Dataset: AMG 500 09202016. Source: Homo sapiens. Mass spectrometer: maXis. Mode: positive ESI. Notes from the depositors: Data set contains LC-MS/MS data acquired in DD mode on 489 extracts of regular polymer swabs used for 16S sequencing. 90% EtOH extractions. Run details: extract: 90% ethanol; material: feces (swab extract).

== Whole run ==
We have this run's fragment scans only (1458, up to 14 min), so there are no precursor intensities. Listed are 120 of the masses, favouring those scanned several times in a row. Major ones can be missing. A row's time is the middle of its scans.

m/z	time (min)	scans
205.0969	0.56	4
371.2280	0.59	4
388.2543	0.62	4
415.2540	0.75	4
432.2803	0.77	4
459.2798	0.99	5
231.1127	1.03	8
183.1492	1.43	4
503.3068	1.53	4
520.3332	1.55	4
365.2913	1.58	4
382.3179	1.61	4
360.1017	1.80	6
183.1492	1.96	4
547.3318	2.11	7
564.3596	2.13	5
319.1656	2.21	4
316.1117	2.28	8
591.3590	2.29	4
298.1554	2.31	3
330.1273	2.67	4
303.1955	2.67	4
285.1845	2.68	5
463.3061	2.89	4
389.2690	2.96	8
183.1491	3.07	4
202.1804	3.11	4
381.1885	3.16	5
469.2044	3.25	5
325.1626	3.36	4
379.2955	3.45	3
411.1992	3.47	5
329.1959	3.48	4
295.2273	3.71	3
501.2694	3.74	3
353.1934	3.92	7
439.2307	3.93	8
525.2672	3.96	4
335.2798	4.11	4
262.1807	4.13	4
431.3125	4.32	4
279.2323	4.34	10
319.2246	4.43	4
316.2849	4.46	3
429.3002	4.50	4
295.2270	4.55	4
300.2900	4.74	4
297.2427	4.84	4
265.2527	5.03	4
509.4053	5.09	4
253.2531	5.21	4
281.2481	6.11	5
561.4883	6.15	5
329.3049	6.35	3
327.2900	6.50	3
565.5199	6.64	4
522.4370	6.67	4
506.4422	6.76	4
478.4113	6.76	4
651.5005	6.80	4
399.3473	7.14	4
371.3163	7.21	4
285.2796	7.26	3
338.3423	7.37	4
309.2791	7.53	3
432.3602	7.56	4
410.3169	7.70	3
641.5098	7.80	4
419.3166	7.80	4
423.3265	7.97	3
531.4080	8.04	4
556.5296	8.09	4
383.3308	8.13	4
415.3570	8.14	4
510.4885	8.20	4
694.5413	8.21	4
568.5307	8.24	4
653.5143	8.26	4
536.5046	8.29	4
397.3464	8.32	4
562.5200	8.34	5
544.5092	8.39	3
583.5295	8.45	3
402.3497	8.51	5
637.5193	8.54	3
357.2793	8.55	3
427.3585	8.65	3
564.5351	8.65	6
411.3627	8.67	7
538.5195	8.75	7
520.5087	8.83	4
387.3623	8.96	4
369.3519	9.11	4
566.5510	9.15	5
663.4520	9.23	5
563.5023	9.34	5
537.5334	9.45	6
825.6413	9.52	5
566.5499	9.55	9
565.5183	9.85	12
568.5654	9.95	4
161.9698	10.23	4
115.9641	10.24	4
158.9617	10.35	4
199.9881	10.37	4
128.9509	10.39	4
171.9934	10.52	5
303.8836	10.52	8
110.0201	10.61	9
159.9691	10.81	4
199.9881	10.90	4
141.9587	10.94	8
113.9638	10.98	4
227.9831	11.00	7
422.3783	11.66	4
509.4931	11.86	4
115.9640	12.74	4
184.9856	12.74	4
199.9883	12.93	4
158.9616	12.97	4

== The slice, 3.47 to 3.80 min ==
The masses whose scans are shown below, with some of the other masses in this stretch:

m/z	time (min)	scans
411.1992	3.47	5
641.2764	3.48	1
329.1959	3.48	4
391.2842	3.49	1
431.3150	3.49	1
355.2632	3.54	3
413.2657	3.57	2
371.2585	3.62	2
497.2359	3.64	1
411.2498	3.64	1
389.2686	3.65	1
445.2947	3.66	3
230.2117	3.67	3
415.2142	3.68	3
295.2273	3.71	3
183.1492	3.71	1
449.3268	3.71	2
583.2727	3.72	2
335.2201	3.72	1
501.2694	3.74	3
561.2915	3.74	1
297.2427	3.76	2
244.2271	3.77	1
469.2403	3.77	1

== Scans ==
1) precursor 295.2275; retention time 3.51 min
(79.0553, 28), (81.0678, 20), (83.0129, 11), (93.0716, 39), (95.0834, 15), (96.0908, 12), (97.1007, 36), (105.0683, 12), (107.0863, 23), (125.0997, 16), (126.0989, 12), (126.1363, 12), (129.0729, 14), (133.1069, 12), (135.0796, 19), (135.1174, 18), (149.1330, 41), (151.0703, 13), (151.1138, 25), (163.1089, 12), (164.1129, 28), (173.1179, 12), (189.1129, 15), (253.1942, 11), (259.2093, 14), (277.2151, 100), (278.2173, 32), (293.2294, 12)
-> Best ion formula, uncertain: C18H31O3+. Much of the strong signal is not assigned to this ion.

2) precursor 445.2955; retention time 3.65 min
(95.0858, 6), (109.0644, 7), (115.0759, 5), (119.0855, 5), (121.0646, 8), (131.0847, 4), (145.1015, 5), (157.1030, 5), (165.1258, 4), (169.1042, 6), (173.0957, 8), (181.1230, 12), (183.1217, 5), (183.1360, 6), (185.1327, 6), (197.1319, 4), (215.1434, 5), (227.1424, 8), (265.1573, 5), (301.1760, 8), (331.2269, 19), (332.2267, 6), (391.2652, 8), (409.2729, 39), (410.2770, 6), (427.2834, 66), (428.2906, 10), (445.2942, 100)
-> Ion C27H41O5+, likely [M+H]+ of C27H40O5; structure open.
Possible structures for C27H40O5 [M+H]+ (probability): CC1CCC2(OC1)OC1CC3C4CCC5=CC(O)C(O)CC5(C)C4CC(=O)C3(C)C1C2C 19%; CC1CCC2(OC1)OC1CC3C4CCC5CC(O)(O)CCC5(C)C4=CC(=O)C3(C)C1C2C 5%; other 76%
Peak formulas, by exact mass: 445.2942 = C27H41O5+ (precursor); 427.2834 = C27H39O4+ (loss of H2O); 409.2729 = C27H37O3+ (loss of 2 H2O); 331.2269 = C21H31O3+; 227.1424 = C16H19O+; 215.1434 = C15H19O+; 197.1319 = C15H17+; 185.1327 = C14H17+; 181.1230 = C11H17O2+; 173.0957 = C12H13O+; 145.1015 = C11H13+; 131.0847 = C10H11+; 121.0646 = C8H9O+; 119.0855 = C9H11+; 115.0759 = C6H11O2+; 109.0644 = C7H9O+; 95.0858 = C7H11+

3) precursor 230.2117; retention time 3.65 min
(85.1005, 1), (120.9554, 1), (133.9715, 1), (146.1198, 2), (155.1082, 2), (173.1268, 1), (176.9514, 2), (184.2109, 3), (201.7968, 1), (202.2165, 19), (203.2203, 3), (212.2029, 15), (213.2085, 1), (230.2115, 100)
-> Ion formula C13H28NO2+; adduct and structure open. This scan alone may not settle the call.

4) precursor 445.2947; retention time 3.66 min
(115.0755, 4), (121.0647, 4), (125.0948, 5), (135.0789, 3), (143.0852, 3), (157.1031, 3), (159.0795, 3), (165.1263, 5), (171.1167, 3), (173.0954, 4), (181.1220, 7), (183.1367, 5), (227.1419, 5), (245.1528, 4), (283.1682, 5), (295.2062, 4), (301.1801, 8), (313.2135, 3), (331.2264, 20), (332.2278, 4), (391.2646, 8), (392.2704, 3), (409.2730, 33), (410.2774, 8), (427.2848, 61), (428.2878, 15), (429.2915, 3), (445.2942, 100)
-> Ion C27H41O5+, likely [M+H]+ of C27H40O5; structure open.
Possible structures for C27H40O5 [M+H]+ (probability): CC1CCC2(OC1)OC1CC3C4CCC5=CC(O)C(O)CC5(C)C4CC(=O)C3(C)C1C2C 19%; CC1CCC2(OC1)OC1CC3C4CCC5CC(O)(O)CCC5(C)C4=CC(=O)C3(C)C1C2C 5%; other 76%
Peak formulas, by exact mass: 445.2942 = C27H41O5+ (precursor); 427.2848 = C27H39O4+ (loss of H2O); 409.2730 = C27H37O3+ (loss of 2 H2O); 391.2646 = C27H35O2+ (loss of 3 H2O); 331.2264 = C21H31O3+; 301.1801 = C19H25O3+; 295.2062 = C21H27O+; 245.1528 = C16H21O2+; 181.1220 = C11H17O2+; 173.0954 = C12H13O+; 171.1167 = C13H15+; 143.0852 = C11H11+; 121.0647 = C8H9O+; 115.0755 = C6H11O2+

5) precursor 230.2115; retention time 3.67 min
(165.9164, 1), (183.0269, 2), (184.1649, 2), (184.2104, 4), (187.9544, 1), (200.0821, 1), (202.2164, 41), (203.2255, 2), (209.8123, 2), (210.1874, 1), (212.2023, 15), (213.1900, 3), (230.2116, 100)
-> Ion C13H28NO2+, likely [M+H]+ of C13H27NO2; structure open. This scan alone may not settle the call.
Peak formulas, by exact mass: 230.2116 = C13H28NO2+ (precursor); 202.2164 = C12H28NO+ (loss of CO)

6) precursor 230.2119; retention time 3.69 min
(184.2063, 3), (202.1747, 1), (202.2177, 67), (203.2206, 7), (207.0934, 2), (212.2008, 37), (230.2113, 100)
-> Ion C13H28NO2+, likely [M+H]+ of C13H27NO2; structure open.

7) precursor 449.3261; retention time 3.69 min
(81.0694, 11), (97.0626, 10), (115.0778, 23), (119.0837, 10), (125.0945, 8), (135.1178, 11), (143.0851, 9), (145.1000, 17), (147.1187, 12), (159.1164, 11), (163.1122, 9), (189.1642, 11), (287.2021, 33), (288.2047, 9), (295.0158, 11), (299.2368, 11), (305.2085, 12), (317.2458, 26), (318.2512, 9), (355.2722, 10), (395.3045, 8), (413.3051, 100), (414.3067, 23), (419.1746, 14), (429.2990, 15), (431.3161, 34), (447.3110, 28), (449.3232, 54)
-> Losses from the precursor: H2O to 431.3161, 2 H2O to 413.3051. By mass alone: 163.1122 C11H15O+, 159.1164 C12H15+, 143.0851 C11H11+, 81.0694 C6H9+. Formula: undetermined. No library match.

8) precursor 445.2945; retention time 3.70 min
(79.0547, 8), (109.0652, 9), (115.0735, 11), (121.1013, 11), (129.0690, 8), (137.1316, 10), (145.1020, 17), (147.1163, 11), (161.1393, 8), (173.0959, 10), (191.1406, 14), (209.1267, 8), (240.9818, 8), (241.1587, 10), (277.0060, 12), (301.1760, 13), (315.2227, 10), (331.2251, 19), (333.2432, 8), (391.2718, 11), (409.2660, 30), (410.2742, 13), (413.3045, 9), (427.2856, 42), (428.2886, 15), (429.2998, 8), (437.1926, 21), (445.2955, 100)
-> Ion formula C27H41O5+; adduct and structure open.

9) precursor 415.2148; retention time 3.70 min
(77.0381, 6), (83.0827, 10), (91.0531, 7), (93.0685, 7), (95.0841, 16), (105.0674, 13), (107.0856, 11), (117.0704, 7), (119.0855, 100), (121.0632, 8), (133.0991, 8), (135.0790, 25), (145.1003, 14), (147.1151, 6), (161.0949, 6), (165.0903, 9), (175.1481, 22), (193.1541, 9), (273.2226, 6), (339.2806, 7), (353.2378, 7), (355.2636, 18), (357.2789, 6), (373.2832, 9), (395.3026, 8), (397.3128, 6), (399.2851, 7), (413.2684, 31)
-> Best ion formula, uncertain: C24H32ClN2O2+. This scan alone may not settle the call.
Peak formulas, by exact mass: 175.1481 = C13H19+; 165.0903 = C10H13O2+; 145.1003 = C11H13+; 119.0855 = C9H11+; 117.0704 = C9H9+; 107.0856 = C8H11+; 77.0381 = C6H5+

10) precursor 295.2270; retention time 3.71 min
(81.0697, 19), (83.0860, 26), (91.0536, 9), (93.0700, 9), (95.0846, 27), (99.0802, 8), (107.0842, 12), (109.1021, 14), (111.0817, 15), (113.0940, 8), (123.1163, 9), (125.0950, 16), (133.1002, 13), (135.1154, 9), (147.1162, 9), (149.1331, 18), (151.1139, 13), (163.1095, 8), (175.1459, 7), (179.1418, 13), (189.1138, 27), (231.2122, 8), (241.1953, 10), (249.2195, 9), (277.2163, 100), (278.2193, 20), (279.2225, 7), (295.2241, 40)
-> Ion formula C18H31O3+; adduct and structure open.
Peak formulas, by exact mass: 295.2241 = C18H31O3+ (precursor); 277.2163 = C18H29O2+ (loss of H2O); 241.1953 = C18H25+ (loss of 3 H2O); 149.1331 = C11H17+; 147.1162 = C11H15+; 123.1163 = C9H15+; 109.1021 = C8H13+; 99.0802 = C6H11O+; 95.0846 = C7H11+; 93.0700 = C7H9+; 91.0536 = C7H7+; 83.0860 = C6H11+; 81.0697 = C6H9+

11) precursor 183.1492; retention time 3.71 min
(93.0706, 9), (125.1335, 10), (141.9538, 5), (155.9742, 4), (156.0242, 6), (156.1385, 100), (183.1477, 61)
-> Losses from the precursor: HCN to 156.1385. By mass alone: 156.1385 C9H18NO+. Tentative formulas, best first: C10H19N2O+ 0.17. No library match.

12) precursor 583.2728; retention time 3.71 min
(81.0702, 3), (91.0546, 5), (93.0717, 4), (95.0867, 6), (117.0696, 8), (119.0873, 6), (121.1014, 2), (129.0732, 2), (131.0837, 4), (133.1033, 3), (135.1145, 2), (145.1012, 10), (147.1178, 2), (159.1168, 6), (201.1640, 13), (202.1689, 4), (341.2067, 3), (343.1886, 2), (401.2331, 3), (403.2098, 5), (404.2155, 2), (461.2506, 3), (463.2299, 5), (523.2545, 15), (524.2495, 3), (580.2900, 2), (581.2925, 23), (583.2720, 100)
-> Best ion formula, uncertain: C27H44NaO12+. This scan alone may not settle the call.
Peak formulas, by exact mass: 583.2720 = C27H44NaO12+ (precursor); 523.2545 = C27H39O10+; 463.2299 = C23H36NaO8+; 461.2506 = C24H38NaO7+; 403.2098 = C21H32NaO6+; 401.2331 = C24H33O5+; 343.1886 = C19H28NaO4+; 201.1640 = C15H21+; 159.1168 = C12H15+; 147.1178 = C11H15+; 145.1012 = C11H13+; 121.1014 = C9H13+; 117.0696 = C9H9+; 91.0546 = C7H7+; 81.0702 = C6H9+

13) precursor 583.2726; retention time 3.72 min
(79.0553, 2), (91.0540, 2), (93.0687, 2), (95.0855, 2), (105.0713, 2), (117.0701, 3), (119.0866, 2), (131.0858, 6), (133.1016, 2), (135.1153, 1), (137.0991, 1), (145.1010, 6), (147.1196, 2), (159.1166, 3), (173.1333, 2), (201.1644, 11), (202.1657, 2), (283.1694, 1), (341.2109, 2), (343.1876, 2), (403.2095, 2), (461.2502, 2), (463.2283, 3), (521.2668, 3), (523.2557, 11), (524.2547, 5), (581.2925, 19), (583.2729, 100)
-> Best ion formula, uncertain: C27H44NaO12+. This scan alone may not settle the call.
Peak formulas, by exact mass: 583.2729 = C27H44NaO12+ (precursor); 523.2557 = C27H39O10+; 461.2502 = C24H38NaO7+; 403.2095 = C21H32NaO6+; 343.1876 = C19H28NaO4+; 283.1694 = C19H23O2+; 201.1644 = C15H21+; 173.1333 = C13H17+; 159.1166 = C12H15+; 145.1010 = C11H13+; 133.1016 = C10H13+; 131.0858 = C10H11+; 119.0866 = C9H11+; 117.0701 = C9H9+; 95.0855 = C7H11+; 91.0540 = C7H7+; 79.0553 = C6H7+

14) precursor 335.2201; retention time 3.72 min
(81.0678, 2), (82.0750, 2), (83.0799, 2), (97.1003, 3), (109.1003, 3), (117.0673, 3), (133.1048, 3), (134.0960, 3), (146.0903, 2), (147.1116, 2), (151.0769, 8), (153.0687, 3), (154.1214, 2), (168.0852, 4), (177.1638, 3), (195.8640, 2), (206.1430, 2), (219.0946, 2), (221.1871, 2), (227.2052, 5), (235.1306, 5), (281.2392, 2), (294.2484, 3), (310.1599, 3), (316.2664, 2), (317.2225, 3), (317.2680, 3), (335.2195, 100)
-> Best ion formula, uncertain: C18H32NaO4+. This scan alone may not settle the call.

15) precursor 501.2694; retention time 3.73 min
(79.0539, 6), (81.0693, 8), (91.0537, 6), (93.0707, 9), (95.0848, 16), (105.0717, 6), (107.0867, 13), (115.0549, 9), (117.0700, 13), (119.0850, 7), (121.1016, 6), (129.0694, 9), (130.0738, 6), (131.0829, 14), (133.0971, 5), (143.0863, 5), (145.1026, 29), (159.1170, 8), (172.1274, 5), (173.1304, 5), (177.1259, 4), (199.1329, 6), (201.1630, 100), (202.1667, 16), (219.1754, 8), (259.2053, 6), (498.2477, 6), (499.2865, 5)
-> Ion C25H41O10+, likely [M+H]+ of C25H40O10; structure open.
Peak formulas, by exact mass: 259.2053 = C18H27O+; 219.1754 = C15H23O+; 201.1630 = C15H21+; 199.1329 = C11H19O3+; 159.1170 = C12H15+; 143.0863 = C11H11+; 129.0694 = C10H9+; 121.1016 = C9H13+; 119.0850 = C9H11+; 117.0700 = C9H9+; 115.0549 = C9H7+; 95.0848 = C7H11+; 93.0707 = C7H9+; 91.0537 = C7H7+; 81.0693 = C6H9+; 79.0539 = C6H7+

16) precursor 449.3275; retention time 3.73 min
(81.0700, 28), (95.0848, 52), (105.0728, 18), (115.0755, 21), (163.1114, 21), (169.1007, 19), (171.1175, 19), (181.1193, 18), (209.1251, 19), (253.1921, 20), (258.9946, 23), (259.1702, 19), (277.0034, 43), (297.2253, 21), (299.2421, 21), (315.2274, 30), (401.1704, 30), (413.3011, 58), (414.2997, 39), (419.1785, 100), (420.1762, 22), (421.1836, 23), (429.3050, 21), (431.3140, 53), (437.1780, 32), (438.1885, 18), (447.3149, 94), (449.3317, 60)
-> By mass alone: 171.1175 C13H15+, 169.1007 C13H13+, 163.1114 C11H15O+, 115.0755 C6H11O2+, 81.0700 C6H9+. Formula: undetermined. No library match.

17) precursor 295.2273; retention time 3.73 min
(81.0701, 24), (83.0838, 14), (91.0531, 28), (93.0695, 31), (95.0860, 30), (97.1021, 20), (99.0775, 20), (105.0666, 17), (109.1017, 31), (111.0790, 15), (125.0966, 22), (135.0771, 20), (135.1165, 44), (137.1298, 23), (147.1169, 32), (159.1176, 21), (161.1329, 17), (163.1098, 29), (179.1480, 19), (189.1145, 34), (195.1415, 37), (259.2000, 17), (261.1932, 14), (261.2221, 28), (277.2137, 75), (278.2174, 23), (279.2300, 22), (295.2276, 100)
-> Ion formula C18H31O3+; adduct and structure open.

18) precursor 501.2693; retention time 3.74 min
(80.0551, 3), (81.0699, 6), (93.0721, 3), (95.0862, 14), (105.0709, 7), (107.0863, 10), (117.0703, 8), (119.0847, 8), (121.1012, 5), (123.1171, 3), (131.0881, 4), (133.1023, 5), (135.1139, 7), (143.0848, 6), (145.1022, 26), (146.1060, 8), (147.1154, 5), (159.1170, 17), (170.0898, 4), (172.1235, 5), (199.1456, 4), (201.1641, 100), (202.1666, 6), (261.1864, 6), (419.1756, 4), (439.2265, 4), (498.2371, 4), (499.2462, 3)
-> Best ion formula, uncertain: C25H41O10+. This scan alone may not settle the call.
Peak formulas, by exact mass: 201.1641 = C15H21+; 159.1170 = C12H15+; 145.1022 = C11H13+; 143.0848 = C11H11+; 121.1012 = C9H13+; 119.0847 = C9H11+; 117.0703 = C9H9+; 107.0863 = C8H11+; 95.0862 = C7H11+; 81.0699 = C6H9+

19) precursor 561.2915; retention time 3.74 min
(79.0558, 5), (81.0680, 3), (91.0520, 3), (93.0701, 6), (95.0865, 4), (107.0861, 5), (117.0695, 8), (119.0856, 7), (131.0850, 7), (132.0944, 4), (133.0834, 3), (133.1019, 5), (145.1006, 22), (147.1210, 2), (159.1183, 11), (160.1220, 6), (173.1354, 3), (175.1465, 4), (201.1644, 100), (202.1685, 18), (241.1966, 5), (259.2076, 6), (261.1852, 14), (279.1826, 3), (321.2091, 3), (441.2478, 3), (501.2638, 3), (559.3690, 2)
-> Best ion formula, uncertain: C27H45O12+. Another ion of the same compound would help confirm this.
Peak formulas, by exact mass: 261.1852 = C17H25O2+; 201.1644 = C15H21+; 145.1006 = C11H13+; 133.1019 = C10H13+; 131.0850 = C10H11+; 119.0856 = C9H11+; 117.0695 = C9H9+; 107.0861 = C8H11+; 93.0701 = C7H9+

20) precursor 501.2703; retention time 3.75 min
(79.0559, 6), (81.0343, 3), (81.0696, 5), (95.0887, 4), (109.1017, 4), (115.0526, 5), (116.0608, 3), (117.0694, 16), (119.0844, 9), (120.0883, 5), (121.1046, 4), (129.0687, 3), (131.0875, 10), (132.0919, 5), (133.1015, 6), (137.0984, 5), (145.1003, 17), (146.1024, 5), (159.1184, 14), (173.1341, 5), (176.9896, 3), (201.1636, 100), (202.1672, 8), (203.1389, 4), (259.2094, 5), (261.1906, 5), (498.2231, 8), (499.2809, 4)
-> Best ion formula, uncertain: C25H41O10+. This scan alone may not settle the call.
Peak formulas, by exact mass: 201.1636 = C15H21+; 145.1003 = C11H13+; 133.1015 = C10H13+; 117.0694 = C9H9+; 109.1017 = C8H13+; 81.0696 = C6H9+

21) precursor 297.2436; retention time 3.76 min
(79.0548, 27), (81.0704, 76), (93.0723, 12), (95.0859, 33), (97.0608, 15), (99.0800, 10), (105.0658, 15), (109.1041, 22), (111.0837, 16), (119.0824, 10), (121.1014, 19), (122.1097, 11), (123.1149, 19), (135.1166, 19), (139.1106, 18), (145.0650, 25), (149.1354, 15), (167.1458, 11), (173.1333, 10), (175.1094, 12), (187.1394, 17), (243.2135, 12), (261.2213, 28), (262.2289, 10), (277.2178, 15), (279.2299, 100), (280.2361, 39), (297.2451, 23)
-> Best ion formula, uncertain: C18H33O3+. This scan alone may not settle the call.

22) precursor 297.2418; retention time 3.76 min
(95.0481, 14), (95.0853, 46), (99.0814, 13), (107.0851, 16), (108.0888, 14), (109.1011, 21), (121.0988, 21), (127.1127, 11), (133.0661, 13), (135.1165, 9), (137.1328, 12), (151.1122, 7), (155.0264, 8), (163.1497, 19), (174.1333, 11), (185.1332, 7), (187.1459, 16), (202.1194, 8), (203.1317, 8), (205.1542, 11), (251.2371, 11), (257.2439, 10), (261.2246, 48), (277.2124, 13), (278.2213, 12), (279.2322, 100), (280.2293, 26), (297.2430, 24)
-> Ion formula C18H33O3+; adduct and structure open.
Peak formulas, by exact mass: 297.2430 = C18H33O3+ (precursor); 279.2322 = C18H31O2+ (loss of H2O); 251.2371 = C17H31O+ (loss of CH2O2); 151.1122 = C10H15O+; 137.1328 = C10H17+; 135.1165 = C10H15+; 127.1127 = C8H15O+; 109.1011 = C8H13+; 107.0851 = C8H11+; 99.0814 = C6H11O+; 95.0853 = C7H11+

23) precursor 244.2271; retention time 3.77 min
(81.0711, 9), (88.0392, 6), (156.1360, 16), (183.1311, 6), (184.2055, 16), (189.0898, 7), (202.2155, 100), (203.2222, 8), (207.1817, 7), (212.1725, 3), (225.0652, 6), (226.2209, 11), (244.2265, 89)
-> Ion formula C14H30NO2+; adduct and structure open. This scan alone may not settle the call.

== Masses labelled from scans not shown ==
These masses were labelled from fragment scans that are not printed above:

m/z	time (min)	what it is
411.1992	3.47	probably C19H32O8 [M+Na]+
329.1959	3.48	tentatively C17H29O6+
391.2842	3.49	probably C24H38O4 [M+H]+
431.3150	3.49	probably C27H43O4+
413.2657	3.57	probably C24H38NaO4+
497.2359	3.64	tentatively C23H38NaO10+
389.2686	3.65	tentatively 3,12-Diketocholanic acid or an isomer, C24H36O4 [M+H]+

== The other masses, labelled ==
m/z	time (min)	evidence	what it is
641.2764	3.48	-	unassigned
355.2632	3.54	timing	probably [M+H-2H2O]+ of the molecule that gives 391.2842 (C24H38O4)
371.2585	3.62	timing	probably [M+H-H2O]+ of the molecule that gives 389.2686 (tentatively 3,12-Diketocholanic acid or an isomer)
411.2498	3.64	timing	probably [M+Na]+ of the molecule that gives 389.2686 (tentatively 3,12-Diketocholanic acid or an isomer)
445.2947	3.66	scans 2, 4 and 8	probably C27H40O5 [M+H]+
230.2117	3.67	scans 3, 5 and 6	probably C13H27NO2 [M+H]+
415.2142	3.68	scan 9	tentatively C24H32ClN2O2+
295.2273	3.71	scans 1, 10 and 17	tentatively C18H31O3+ (the spectrum may be mixed)
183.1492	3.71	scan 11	unassigned
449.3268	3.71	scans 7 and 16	unassigned
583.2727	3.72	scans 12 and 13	tentatively C27H44NaO12+
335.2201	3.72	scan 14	tentatively C18H32NaO4+
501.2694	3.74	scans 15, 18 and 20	probably C25H40O10 [M+H]+
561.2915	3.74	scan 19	tentatively C27H45O12+
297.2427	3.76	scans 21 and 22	tentatively C18H33O3+
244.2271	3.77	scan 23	probably C14H30NO2+
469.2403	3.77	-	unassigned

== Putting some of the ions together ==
- At 3.49 min, 2 masses probably come from one molecule, C24H38O4: 391.2842 [M+H]+ and 355.2632 [M+H-2H2O]+.
- At 3.65 min, 3 masses probably come from one molecule, tentatively 3,12-Diketocholanic acid or an isomer (C24H36O4): 389.2686 [M+H]+, 411.2498 [M+Na]+ and 371.2585 [M+H-H2O]+.